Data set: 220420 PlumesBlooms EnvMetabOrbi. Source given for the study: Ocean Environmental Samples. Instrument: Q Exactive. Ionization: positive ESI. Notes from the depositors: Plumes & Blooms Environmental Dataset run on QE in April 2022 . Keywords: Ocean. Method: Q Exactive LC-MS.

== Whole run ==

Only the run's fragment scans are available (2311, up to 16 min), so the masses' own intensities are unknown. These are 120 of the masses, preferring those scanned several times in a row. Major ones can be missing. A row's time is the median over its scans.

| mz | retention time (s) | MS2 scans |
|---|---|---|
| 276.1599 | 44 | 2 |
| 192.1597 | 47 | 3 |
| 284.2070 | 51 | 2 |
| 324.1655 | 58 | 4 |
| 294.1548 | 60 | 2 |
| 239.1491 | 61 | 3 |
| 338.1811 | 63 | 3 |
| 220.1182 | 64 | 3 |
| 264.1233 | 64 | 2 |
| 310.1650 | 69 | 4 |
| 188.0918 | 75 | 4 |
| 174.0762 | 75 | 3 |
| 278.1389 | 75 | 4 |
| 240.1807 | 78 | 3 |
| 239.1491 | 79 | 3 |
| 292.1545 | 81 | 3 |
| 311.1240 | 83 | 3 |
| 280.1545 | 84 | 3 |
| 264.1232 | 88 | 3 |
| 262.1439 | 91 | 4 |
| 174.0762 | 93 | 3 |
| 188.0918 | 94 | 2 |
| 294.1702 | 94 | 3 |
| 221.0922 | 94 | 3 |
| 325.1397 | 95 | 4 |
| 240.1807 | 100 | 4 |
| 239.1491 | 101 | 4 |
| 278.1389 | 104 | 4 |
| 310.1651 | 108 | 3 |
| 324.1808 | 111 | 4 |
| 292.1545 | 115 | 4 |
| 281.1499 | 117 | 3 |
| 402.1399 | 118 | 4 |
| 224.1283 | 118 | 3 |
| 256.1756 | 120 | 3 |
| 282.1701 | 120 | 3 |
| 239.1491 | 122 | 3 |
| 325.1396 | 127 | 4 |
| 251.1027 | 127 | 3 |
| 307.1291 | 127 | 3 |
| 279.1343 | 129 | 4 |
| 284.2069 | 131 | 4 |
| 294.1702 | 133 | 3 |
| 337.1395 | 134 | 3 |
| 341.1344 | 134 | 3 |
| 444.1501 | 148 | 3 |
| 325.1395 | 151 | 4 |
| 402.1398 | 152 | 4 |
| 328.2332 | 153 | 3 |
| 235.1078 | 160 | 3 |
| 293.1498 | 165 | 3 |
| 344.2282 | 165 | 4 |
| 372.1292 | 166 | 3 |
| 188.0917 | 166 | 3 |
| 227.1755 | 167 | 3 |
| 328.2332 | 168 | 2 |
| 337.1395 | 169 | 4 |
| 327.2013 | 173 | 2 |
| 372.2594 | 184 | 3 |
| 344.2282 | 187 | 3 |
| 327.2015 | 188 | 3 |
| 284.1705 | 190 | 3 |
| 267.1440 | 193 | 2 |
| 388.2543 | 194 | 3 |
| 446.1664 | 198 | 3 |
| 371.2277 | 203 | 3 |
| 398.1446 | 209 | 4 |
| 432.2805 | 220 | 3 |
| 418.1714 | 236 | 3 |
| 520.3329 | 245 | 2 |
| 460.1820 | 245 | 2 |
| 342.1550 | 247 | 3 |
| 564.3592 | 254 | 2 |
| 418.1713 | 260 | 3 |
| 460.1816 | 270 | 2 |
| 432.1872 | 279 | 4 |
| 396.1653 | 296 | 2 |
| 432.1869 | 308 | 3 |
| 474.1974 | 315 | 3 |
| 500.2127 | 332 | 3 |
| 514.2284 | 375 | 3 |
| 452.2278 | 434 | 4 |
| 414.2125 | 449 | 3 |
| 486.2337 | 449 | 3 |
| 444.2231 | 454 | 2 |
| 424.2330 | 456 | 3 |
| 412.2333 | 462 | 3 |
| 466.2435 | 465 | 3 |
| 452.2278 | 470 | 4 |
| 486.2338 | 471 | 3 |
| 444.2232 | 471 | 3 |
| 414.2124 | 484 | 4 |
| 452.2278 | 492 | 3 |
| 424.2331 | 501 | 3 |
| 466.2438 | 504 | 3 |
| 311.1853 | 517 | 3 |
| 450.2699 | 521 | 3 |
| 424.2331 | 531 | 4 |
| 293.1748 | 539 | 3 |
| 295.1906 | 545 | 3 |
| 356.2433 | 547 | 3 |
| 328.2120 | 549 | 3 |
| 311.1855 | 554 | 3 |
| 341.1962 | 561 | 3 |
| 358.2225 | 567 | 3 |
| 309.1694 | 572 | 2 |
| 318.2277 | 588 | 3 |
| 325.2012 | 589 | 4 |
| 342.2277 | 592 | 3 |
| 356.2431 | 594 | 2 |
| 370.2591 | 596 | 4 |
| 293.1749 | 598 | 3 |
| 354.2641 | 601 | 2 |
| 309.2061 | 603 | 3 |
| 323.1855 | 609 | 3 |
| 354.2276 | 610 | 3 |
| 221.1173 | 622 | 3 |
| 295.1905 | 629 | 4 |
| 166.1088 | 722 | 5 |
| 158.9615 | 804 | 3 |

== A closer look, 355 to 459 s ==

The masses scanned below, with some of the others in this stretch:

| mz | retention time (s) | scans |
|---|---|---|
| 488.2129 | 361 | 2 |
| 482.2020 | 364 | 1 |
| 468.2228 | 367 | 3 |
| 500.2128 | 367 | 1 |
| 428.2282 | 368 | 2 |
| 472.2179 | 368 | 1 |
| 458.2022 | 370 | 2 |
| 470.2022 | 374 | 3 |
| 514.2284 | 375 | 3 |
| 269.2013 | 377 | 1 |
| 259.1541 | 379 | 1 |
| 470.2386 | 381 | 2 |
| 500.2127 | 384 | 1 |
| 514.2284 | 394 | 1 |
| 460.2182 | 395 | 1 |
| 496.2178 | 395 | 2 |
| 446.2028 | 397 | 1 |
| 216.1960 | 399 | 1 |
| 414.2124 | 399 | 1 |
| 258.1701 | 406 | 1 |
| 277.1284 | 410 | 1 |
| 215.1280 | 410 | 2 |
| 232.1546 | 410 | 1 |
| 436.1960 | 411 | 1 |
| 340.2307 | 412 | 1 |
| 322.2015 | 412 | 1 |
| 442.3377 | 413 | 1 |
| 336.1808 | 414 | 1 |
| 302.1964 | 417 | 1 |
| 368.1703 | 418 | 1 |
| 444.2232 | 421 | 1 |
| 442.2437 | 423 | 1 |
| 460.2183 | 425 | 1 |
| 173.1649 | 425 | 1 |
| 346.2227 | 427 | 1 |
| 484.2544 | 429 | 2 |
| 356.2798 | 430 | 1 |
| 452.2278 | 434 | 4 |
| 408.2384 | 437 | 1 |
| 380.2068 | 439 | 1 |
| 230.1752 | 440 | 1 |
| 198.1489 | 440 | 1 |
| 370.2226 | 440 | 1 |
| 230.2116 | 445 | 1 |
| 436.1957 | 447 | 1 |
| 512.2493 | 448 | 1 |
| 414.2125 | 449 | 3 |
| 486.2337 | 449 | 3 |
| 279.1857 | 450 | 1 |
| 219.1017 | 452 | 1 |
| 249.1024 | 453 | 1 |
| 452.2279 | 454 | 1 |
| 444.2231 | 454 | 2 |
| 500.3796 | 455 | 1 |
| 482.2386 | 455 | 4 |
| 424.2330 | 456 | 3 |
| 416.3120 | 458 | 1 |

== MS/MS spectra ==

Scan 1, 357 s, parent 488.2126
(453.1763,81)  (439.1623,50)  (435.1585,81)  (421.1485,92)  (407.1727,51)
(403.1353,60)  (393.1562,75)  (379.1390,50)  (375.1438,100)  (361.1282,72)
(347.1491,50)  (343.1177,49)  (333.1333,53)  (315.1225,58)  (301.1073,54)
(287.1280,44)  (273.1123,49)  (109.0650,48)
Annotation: Tentative composition C22H34NO11+.
Peaks: m/z 453.1763 C22H29O10+ (H2O + NH3 lost); m/z 421.1485 C21H25O9+; m/z 379.1390 C19H23O8+; m/z 375.1438 C20H23O7+; m/z 361.1282 C19H21O7+; m/z 347.1491 C19H23O6+; m/z 343.1177 C19H19O6+; m/z 109.0650 C7H9O+

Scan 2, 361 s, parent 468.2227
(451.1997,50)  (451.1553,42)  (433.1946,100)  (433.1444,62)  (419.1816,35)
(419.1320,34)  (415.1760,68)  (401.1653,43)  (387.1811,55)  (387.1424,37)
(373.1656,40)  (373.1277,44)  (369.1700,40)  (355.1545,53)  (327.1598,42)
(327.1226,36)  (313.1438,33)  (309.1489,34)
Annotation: C23H34NO9+; most likely C23H30O9 as [M+NH4]+. No structure assigned.

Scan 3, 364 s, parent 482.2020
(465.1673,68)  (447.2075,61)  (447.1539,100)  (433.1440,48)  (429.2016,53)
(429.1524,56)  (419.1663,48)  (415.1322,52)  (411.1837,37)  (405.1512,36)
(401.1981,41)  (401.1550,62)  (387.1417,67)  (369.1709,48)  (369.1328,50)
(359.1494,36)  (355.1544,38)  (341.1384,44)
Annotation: Ion formula C23H32NO10+; adduct and structure open.

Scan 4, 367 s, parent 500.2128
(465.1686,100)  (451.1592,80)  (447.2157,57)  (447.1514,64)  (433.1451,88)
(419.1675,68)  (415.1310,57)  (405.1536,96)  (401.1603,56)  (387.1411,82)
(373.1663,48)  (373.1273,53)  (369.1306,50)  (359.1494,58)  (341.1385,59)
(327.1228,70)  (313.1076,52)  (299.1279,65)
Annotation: Ion formula C23H34NO11+; adduct and structure open.

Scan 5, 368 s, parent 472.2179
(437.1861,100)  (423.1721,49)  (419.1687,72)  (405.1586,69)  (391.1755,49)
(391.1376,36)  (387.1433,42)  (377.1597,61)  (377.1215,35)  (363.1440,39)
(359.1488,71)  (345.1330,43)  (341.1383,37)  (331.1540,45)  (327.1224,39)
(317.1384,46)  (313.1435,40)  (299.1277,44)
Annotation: C22H34NO10+; most likely C22H30O10 as [M+NH4]+. No structure assigned.

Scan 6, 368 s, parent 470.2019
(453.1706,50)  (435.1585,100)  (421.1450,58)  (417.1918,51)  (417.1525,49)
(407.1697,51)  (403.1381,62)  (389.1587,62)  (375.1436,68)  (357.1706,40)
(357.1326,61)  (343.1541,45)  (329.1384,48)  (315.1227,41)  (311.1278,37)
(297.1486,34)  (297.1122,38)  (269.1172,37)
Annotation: C22H32NO10+; most likely C22H28O10 as [M+NH4]+. No structure assigned.
Peaks: m/z 407.1697 C21H27O8+ (CH5NO2 lost); m/z 403.1381 C21H23O8+; m/z 389.1587 C21H25O7+; m/z 375.1436 C20H23O7+; m/z 357.1706 C21H25O5+; m/z 357.1326 C20H21O6+; m/z 343.1541 C20H23O5+; m/z 329.1384 C19H21O5+; m/z 311.1278 C19H19O4+; m/z 297.1486 C19H21O3+

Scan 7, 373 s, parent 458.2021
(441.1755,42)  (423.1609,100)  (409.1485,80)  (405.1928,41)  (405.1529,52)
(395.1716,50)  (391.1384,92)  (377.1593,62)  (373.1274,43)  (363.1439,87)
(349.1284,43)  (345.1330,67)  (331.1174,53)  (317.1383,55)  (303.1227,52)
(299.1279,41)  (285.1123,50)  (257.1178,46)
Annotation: C21H32NO10+; most likely C21H28O10 as [M+NH4]+. No structure assigned.
Peaks: m/z 441.1755 C21H29O10+ (NH3 lost); m/z 409.1485 C20H25O9+; m/z 395.1716 C20H27O8+ (CH5NO2 lost); m/z 391.1384 C20H23O8+; m/z 377.1593 C20H25O7+; m/z 373.1274 C20H21O7+; m/z 363.1439 C19H23O7+; m/z 349.1284 C18H21O7+; m/z 345.1330 C19H21O6+; m/z 331.1174 C18H19O6+; m/z 317.1383 C18H21O5+; m/z 299.1279 C18H19O4+

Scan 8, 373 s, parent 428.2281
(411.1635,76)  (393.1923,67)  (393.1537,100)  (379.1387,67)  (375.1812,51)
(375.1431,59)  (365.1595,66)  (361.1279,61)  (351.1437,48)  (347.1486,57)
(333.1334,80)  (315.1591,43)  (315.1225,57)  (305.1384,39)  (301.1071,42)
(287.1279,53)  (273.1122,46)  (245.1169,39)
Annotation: C21H34NO8+; most likely C21H30O8 as [M+NH4]+. No structure assigned.
Peaks: m/z 393.1923 C21H29O7+ (H2O + NH3 lost); m/z 375.1812 C21H27O6+ (2 H2O + NH3 lost); m/z 365.1595 C19H25O7+; m/z 351.1437 C18H23O7+; m/z 347.1486 C19H23O6+; m/z 333.1334 C18H21O6+; m/z 315.1591 C19H23O4+; m/z 315.1225 C18H19O5+

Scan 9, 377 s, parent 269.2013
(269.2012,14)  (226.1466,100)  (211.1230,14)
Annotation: C18H25N2+; most likely C18H24N2 as [M+H]+. No structure assigned.
Ranked candidates for C18H24N2 [M+H]+: 4-N-phenyl-1-N,4-N-di(propan-2-yl)benzene-1,4-diamine, CC(C)Nc1ccc(N(c2ccccc2)C(C)C)cc1 0.22; N-propan-2-yl-4-[4-(propan-2-ylamino)phenyl]aniline, CC(C)Nc1ccc(-c2ccc(NC(C)C)cc2)cc1 0.03; other 0.75
Peaks: m/z 269.2012 C18H25N2+ (precursor); m/z 226.1466 C15H18N2+•; m/z 211.1230 C14H15N2+ (C4H10 lost)

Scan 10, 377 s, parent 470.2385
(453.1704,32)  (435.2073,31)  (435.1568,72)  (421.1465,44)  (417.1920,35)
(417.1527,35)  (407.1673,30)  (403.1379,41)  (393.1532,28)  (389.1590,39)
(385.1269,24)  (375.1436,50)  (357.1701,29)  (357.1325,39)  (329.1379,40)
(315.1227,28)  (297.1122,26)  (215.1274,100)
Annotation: Ion formula C23H36NO9+; adduct and structure open. A better scan would help confirm this.

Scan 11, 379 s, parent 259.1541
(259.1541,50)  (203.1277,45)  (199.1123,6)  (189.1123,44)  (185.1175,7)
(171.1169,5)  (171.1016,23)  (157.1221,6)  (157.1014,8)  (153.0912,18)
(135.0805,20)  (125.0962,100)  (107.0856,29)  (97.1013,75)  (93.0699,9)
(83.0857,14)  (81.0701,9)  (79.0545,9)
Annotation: Ion formula C13H23O5+; adduct and structure open.
Peaks: m/z 259.1541 C13H23O5+ (precursor); m/z 203.1277 C10H19O4+ (C3H4O lost); m/z 189.1123 C9H17O4+ (C4H6O lost); m/z 185.1175 C10H17O3+ (C3H6O2 lost); m/z 171.1016 C9H15O3+ (C4H8O2 lost); m/z 157.1221 C9H17O2+ (C4H6O3 lost); m/z 157.1014 C12H13+; m/z 153.0912 C9H13O2+ (C4H10O3 lost); m/z 135.0805 C9H11O+; m/z 125.0962 C8H13O+ (C5H10O4 lost); m/z 107.0856 C8H11+ (C5H12O5 lost); m/z 97.1013 C7H13+ (C6H10O5 lost); m/z 93.0699 C7H9+ (C6H14O5 lost); m/z 83.0857 C6H11+ (C7H12O5 lost); m/z 81.0701 C6H9+ (C7H14O5 lost); m/z 79.0545 C6H7+ (C7H16O5 lost)

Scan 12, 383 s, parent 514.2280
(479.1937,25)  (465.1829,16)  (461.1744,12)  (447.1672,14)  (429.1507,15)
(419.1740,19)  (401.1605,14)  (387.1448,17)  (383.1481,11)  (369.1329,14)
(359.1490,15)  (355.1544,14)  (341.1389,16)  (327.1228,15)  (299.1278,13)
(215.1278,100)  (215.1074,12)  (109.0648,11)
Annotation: C24H36NO11+; most likely C24H32O11 as [M+NH4]+. No structure assigned. A better scan would help confirm this.
Peaks: m/z 401.1605 C22H25O7+; m/z 387.1448 C21H23O7+; m/z 383.1481 C22H23O6+; m/z 369.1329 C21H21O6+; m/z 355.1544 C21H23O5+; m/z 215.1278 C11H19O4+; m/z 215.1074 C14H15O2+; m/z 109.0648 C7H9O+

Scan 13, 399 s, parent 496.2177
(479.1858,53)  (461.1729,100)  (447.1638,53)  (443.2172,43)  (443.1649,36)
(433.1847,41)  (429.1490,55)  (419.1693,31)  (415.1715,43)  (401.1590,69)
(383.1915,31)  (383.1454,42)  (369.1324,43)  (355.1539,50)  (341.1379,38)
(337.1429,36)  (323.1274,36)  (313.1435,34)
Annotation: C24H34NO10+; most likely C24H30O10 as [M+NH4]+. No structure assigned.

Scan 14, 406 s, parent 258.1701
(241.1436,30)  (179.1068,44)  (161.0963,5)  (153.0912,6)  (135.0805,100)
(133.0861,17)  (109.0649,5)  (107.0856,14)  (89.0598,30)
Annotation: Ion formula C13H24NO4+; adduct and structure open.
Peaks: m/z 241.1436 C13H21O4+ (NH3 lost); m/z 179.1068 C11H15O2+; m/z 161.0963 C11H13O+; m/z 153.0912 C9H13O2+ (C4H11NO2 lost); m/z 135.0805 C9H11O+; m/z 133.0861 C6H13O3+ (C7H11NO lost); m/z 109.0649 C7H9O+ (C6H15NO3 lost); m/z 107.0856 C8H11+ (C5H13NO4 lost); m/z 89.0598 C4H9O2+ (C9H15NO2 lost)

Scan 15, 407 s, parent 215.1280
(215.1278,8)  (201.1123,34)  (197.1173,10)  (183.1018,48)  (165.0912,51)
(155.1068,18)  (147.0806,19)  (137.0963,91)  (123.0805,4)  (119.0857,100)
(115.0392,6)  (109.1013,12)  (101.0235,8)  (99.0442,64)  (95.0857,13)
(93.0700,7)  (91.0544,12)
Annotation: Ion formula C11H19O4+; adduct and structure open.
Peaks: m/z 215.1278 C11H19O4+ (precursor); m/z 201.1123 C10H17O4+ (CH2 lost); m/z 197.1173 C11H17O3+ (H2O lost); m/z 183.1018 C10H15O3+ (CH4O lost); m/z 165.0912 C10H13O2+; m/z 155.1068 C9H15O2+ (C2H4O2 lost); m/z 147.0806 C10H11O+; m/z 137.0963 C9H13O+ (C2H6O3 lost); m/z 119.0857 C9H11+; m/z 115.0392 C5H7O3+ (C6H12O lost); m/z 109.1013 C8H13+ (C3H6O4 lost); m/z 101.0235 C4H5O3+ (C7H14O lost); m/z 99.0442 C5H7O2+ (C6H12O2 lost); m/z 95.0857 C7H11+ (C4H8O4 lost); m/z 93.0700 C7H9+ (C4H10O4 lost); m/z 91.0544 C7H7+

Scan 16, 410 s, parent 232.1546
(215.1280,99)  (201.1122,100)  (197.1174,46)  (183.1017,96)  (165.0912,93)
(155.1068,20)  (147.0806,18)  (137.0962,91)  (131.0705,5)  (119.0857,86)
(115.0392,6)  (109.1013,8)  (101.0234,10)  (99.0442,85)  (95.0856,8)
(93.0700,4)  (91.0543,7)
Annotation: Ion formula C11H22NO4+; adduct and structure open.
Peaks: m/z 215.1280 C11H19O4+ (NH3 lost); m/z 201.1122 C10H17O4+ (CH5N lost); m/z 197.1174 C11H17O3+ (H2O + NH3 lost); m/z 183.1017 C10H15O3+; m/z 165.0912 C10H13O2+; m/z 155.1068 C9H15O2+ (C2H7NO2 lost); m/z 147.0806 C10H11O+; m/z 137.0962 C9H13O+; m/z 131.0705 C6H11O3+ (C5H11NO lost); m/z 119.0857 C9H11+; m/z 115.0392 C5H7O3+ (C6H15NO lost); m/z 109.1013 C8H13+ (C3H9NO4 lost); m/z 101.0234 C4H5O3+ (C7H17NO lost); m/z 99.0442 C5H7O2+ (C6H15NO2 lost); m/z 95.0856 C7H11+ (C4H11NO4 lost); m/z 93.0700 C7H9+; m/z 91.0543 C7H7+

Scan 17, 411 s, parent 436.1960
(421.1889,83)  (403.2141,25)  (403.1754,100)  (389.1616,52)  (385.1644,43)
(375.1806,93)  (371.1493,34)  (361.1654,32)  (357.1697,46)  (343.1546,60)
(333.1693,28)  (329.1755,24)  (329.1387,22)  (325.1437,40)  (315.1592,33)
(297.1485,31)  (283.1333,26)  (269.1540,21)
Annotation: Tentative composition C20H31NNaO8+. This ion alone may not settle the call.

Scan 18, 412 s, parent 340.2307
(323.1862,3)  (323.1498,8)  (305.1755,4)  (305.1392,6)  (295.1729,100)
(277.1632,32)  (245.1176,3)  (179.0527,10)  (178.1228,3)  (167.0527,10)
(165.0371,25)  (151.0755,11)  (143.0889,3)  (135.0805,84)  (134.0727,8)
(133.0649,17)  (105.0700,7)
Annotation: Ion formula C19H34NO2S+; adduct and structure open.
Peaks: m/z 295.1729 C17H27O2S+ (C2H7N lost); m/z 277.1632 C17H25OS+; m/z 179.0527 C10H11OS+; m/z 167.0527 C9H11OS+ (C10H23NO lost); m/z 165.0371 C9H9OS+; m/z 151.0755 C9H11O2+ (C10H23NS lost); m/z 135.0805 C9H11O+; m/z 133.0649 C9H9O+; m/z 105.0700 C8H9+

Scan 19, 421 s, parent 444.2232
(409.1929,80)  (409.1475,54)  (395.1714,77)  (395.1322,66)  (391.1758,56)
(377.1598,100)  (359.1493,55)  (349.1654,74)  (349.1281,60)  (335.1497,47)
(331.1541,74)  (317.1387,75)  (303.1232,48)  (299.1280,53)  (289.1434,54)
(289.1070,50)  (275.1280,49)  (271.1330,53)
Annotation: C21H34NO9+; most likely C21H30O9 as [M+NH4]+. No structure assigned.
Peaks: m/z 395.1714 C20H27O8+; m/z 391.1758 C21H27O7+ (2 H2O + NH3 lost); m/z 377.1598 C20H25O7+; m/z 359.1493 C20H23O6+; m/z 349.1654 C19H25O6+; m/z 349.1281 C18H21O7+; m/z 335.1497 C18H23O6+; m/z 331.1541 C19H23O5+; m/z 317.1387 C18H21O5+; m/z 299.1280 C18H19O4+

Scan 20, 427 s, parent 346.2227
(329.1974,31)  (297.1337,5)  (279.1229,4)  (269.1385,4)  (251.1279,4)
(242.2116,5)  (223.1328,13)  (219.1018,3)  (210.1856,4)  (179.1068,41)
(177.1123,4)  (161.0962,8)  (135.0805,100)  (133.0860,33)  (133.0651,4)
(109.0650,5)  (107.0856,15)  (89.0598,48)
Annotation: [M+NH4]+ of C17H28O6; a weak lead is Cc1ccc(OCCOCCOCCOCCOCCO)cc1 or something close to it.
Ranked candidates for C17H28O6 [M+NH4]+: Cc1ccc(OCCOCCOCCOCCOCCO)cc1 0.33; Cc1cccc(OCCOCCOCCOCCOCCO)c1 (in silico) 0.04; Cc1ccccc1OCCOCCOCCOCCOCCO (in silico) 0.03; other 0.60
Peaks: m/z 242.2116 C14H28NO2+ (C3H4O4 lost); m/z 179.1068 C11H15O2+; m/z 177.1123 C8H17O4+ (C9H15NO2 lost); m/z 161.0962 C11H13O+; m/z 135.0805 C9H11O+; m/z 133.0860 C6H13O3+; m/z 109.0650 C7H9O+; m/z 107.0856 C8H11+; m/z 89.0598 C4H9O2+

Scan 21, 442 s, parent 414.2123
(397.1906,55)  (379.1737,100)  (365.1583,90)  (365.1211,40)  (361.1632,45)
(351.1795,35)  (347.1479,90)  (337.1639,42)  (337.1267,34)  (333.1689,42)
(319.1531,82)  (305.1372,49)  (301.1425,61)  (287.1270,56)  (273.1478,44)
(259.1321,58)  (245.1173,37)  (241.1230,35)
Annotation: C20H32NO8+; most likely C20H28O8 as [M+NH4]+. No structure assigned.

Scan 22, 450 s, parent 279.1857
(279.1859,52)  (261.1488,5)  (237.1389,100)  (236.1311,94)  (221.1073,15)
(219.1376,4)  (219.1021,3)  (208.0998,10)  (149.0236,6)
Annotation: C19H23N2+; most likely C19H22N2 as [M+H]+. No structure assigned.
Ranked candidates for C19H22N2 [M+H]+: CCN(c1ccc(-c2cc3ccccc3[nH]2)cc1)C(C)C (in silico) 0.10; other 0.90
Peaks: m/z 279.1859 C19H23N2+ (precursor); m/z 237.1389 C16H17N2+ (C3H6 lost); m/z 236.1311 C16H16N2+•; m/z 221.1073 C15H13N2+ (C4H10 lost)

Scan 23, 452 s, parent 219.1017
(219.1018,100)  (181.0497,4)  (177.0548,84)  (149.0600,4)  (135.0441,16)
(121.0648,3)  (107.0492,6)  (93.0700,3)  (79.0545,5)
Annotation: Ion formula C13H15O3+; adduct and structure open.
Peaks: m/z 219.1018 C13H15O3+ (precursor); m/z 177.0548 C10H9O3+ (C3H6 lost); m/z 149.0600 C9H9O2+ (C4H6O lost); m/z 135.0441 C8H7O2+ (C5H8O lost); m/z 107.0492 C7H7O+ (C6H8O2 lost); m/z 79.0545 C6H7+ (C7H8O3 lost)

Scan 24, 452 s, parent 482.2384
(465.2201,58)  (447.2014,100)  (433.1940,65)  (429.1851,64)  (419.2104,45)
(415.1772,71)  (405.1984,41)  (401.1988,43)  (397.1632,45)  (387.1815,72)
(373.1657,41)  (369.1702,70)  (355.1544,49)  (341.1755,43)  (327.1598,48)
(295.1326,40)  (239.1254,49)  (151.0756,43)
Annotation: C24H36NO9+; most likely C24H32O9 as [M+NH4]+. No structure assigned.

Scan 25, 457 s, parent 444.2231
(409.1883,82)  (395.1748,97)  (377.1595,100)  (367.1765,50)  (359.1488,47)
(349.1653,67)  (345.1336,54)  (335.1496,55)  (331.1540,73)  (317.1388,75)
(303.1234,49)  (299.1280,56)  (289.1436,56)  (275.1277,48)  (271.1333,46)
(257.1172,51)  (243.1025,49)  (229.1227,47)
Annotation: C21H34NO9+; most likely C21H30O9 as [M+NH4]+. No structure assigned.
Peaks: m/z 377.1595 C20H25O7+; m/z 367.1765 C19H27O7+ (C2H7NO2 lost); m/z 359.1488 C20H23O6+; m/z 349.1653 C19H25O6+; m/z 345.1336 C19H21O6+; m/z 335.1496 C18H23O6+; m/z 331.1540 C19H23O5+; m/z 317.1388 C18H21O5+; m/z 299.1280 C18H19O4+; m/z 243.1025 C15H15O3+; m/z 229.1227 C15H17O2+

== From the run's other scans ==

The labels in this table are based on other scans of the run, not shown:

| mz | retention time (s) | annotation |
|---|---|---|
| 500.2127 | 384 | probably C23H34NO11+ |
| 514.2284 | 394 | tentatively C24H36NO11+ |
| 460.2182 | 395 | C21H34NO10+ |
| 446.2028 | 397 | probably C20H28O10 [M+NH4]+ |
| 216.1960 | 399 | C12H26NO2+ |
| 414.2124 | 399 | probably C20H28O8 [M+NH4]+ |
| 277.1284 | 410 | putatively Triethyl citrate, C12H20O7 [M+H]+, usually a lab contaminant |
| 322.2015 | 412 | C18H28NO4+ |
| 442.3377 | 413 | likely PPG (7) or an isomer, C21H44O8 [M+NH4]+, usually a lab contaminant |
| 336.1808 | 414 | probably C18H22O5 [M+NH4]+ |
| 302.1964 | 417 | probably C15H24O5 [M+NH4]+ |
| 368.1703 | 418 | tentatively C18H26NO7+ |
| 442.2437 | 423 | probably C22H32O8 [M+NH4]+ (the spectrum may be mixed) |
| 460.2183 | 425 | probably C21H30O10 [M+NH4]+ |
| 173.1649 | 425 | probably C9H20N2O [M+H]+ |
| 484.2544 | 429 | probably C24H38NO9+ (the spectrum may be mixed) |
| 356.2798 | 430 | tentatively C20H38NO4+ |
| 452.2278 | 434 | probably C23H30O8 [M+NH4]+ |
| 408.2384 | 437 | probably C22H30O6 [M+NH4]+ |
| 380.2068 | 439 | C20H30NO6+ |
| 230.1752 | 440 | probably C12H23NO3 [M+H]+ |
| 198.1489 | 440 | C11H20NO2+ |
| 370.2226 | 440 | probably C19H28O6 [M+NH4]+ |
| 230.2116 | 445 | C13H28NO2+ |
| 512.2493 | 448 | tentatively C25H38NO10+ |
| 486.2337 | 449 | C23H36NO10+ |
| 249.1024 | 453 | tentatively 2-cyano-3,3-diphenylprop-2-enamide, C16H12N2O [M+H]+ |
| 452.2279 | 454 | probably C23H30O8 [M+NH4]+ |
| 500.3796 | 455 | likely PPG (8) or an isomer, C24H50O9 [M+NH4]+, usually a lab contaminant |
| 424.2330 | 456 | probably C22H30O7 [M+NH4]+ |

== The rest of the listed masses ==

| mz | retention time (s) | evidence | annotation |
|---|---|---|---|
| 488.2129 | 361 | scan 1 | tentatively C22H34NO11+ |
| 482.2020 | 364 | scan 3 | probably C23H32NO10+ |
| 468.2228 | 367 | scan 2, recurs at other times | probably C23H30O9 [M+NH4]+ (perhaps background, or a peak's tail) |
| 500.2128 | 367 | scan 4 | probably C23H34NO11+ |
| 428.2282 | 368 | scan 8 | probably C21H30O8 [M+NH4]+ |
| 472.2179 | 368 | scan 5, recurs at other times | probably C22H30O10 [M+NH4]+ (perhaps background, or a peak's tail) |
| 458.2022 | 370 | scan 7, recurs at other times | probably C21H28O10 [M+NH4]+ (perhaps background, or a peak's tail) |
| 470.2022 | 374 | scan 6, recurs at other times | probably C22H28O10 [M+NH4]+ (perhaps background, or a peak's tail) |
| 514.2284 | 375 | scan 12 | probably C24H32O11 [M+NH4]+ |
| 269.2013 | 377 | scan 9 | probably C18H24N2 [M+H]+ |
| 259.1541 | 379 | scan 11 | C13H23O5+ |
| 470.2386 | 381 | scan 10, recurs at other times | probably C23H36NO9+ (perhaps background, or a peak's tail) |
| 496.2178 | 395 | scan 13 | probably C24H30O10 [M+NH4]+ |
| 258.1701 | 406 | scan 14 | C13H24NO4+ |
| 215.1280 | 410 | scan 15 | C11H19O4+ |
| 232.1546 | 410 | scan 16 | C11H22NO4+ |
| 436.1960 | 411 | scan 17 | tentatively C20H31NNaO8+ |
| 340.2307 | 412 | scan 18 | C19H34NO2S+ |
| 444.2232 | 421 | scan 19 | probably C21H30O9 [M+NH4]+ |
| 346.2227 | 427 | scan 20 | tentatively Cc1ccc(OCCOCCOCCOCCOCCO)cc1 or an isomer, C17H28O6 [M+NH4]+, usually a lab contaminant |
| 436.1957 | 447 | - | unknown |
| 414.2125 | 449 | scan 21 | probably C20H28O8 [M+NH4]+ |
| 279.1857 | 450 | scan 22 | probably C19H22N2 [M+H]+ |
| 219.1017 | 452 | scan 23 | C13H15O3+ |
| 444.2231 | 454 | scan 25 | probably C21H30O9 [M+NH4]+ |
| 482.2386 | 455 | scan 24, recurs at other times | probably C24H32O9 [M+NH4]+ (perhaps background, or a peak's tail) |
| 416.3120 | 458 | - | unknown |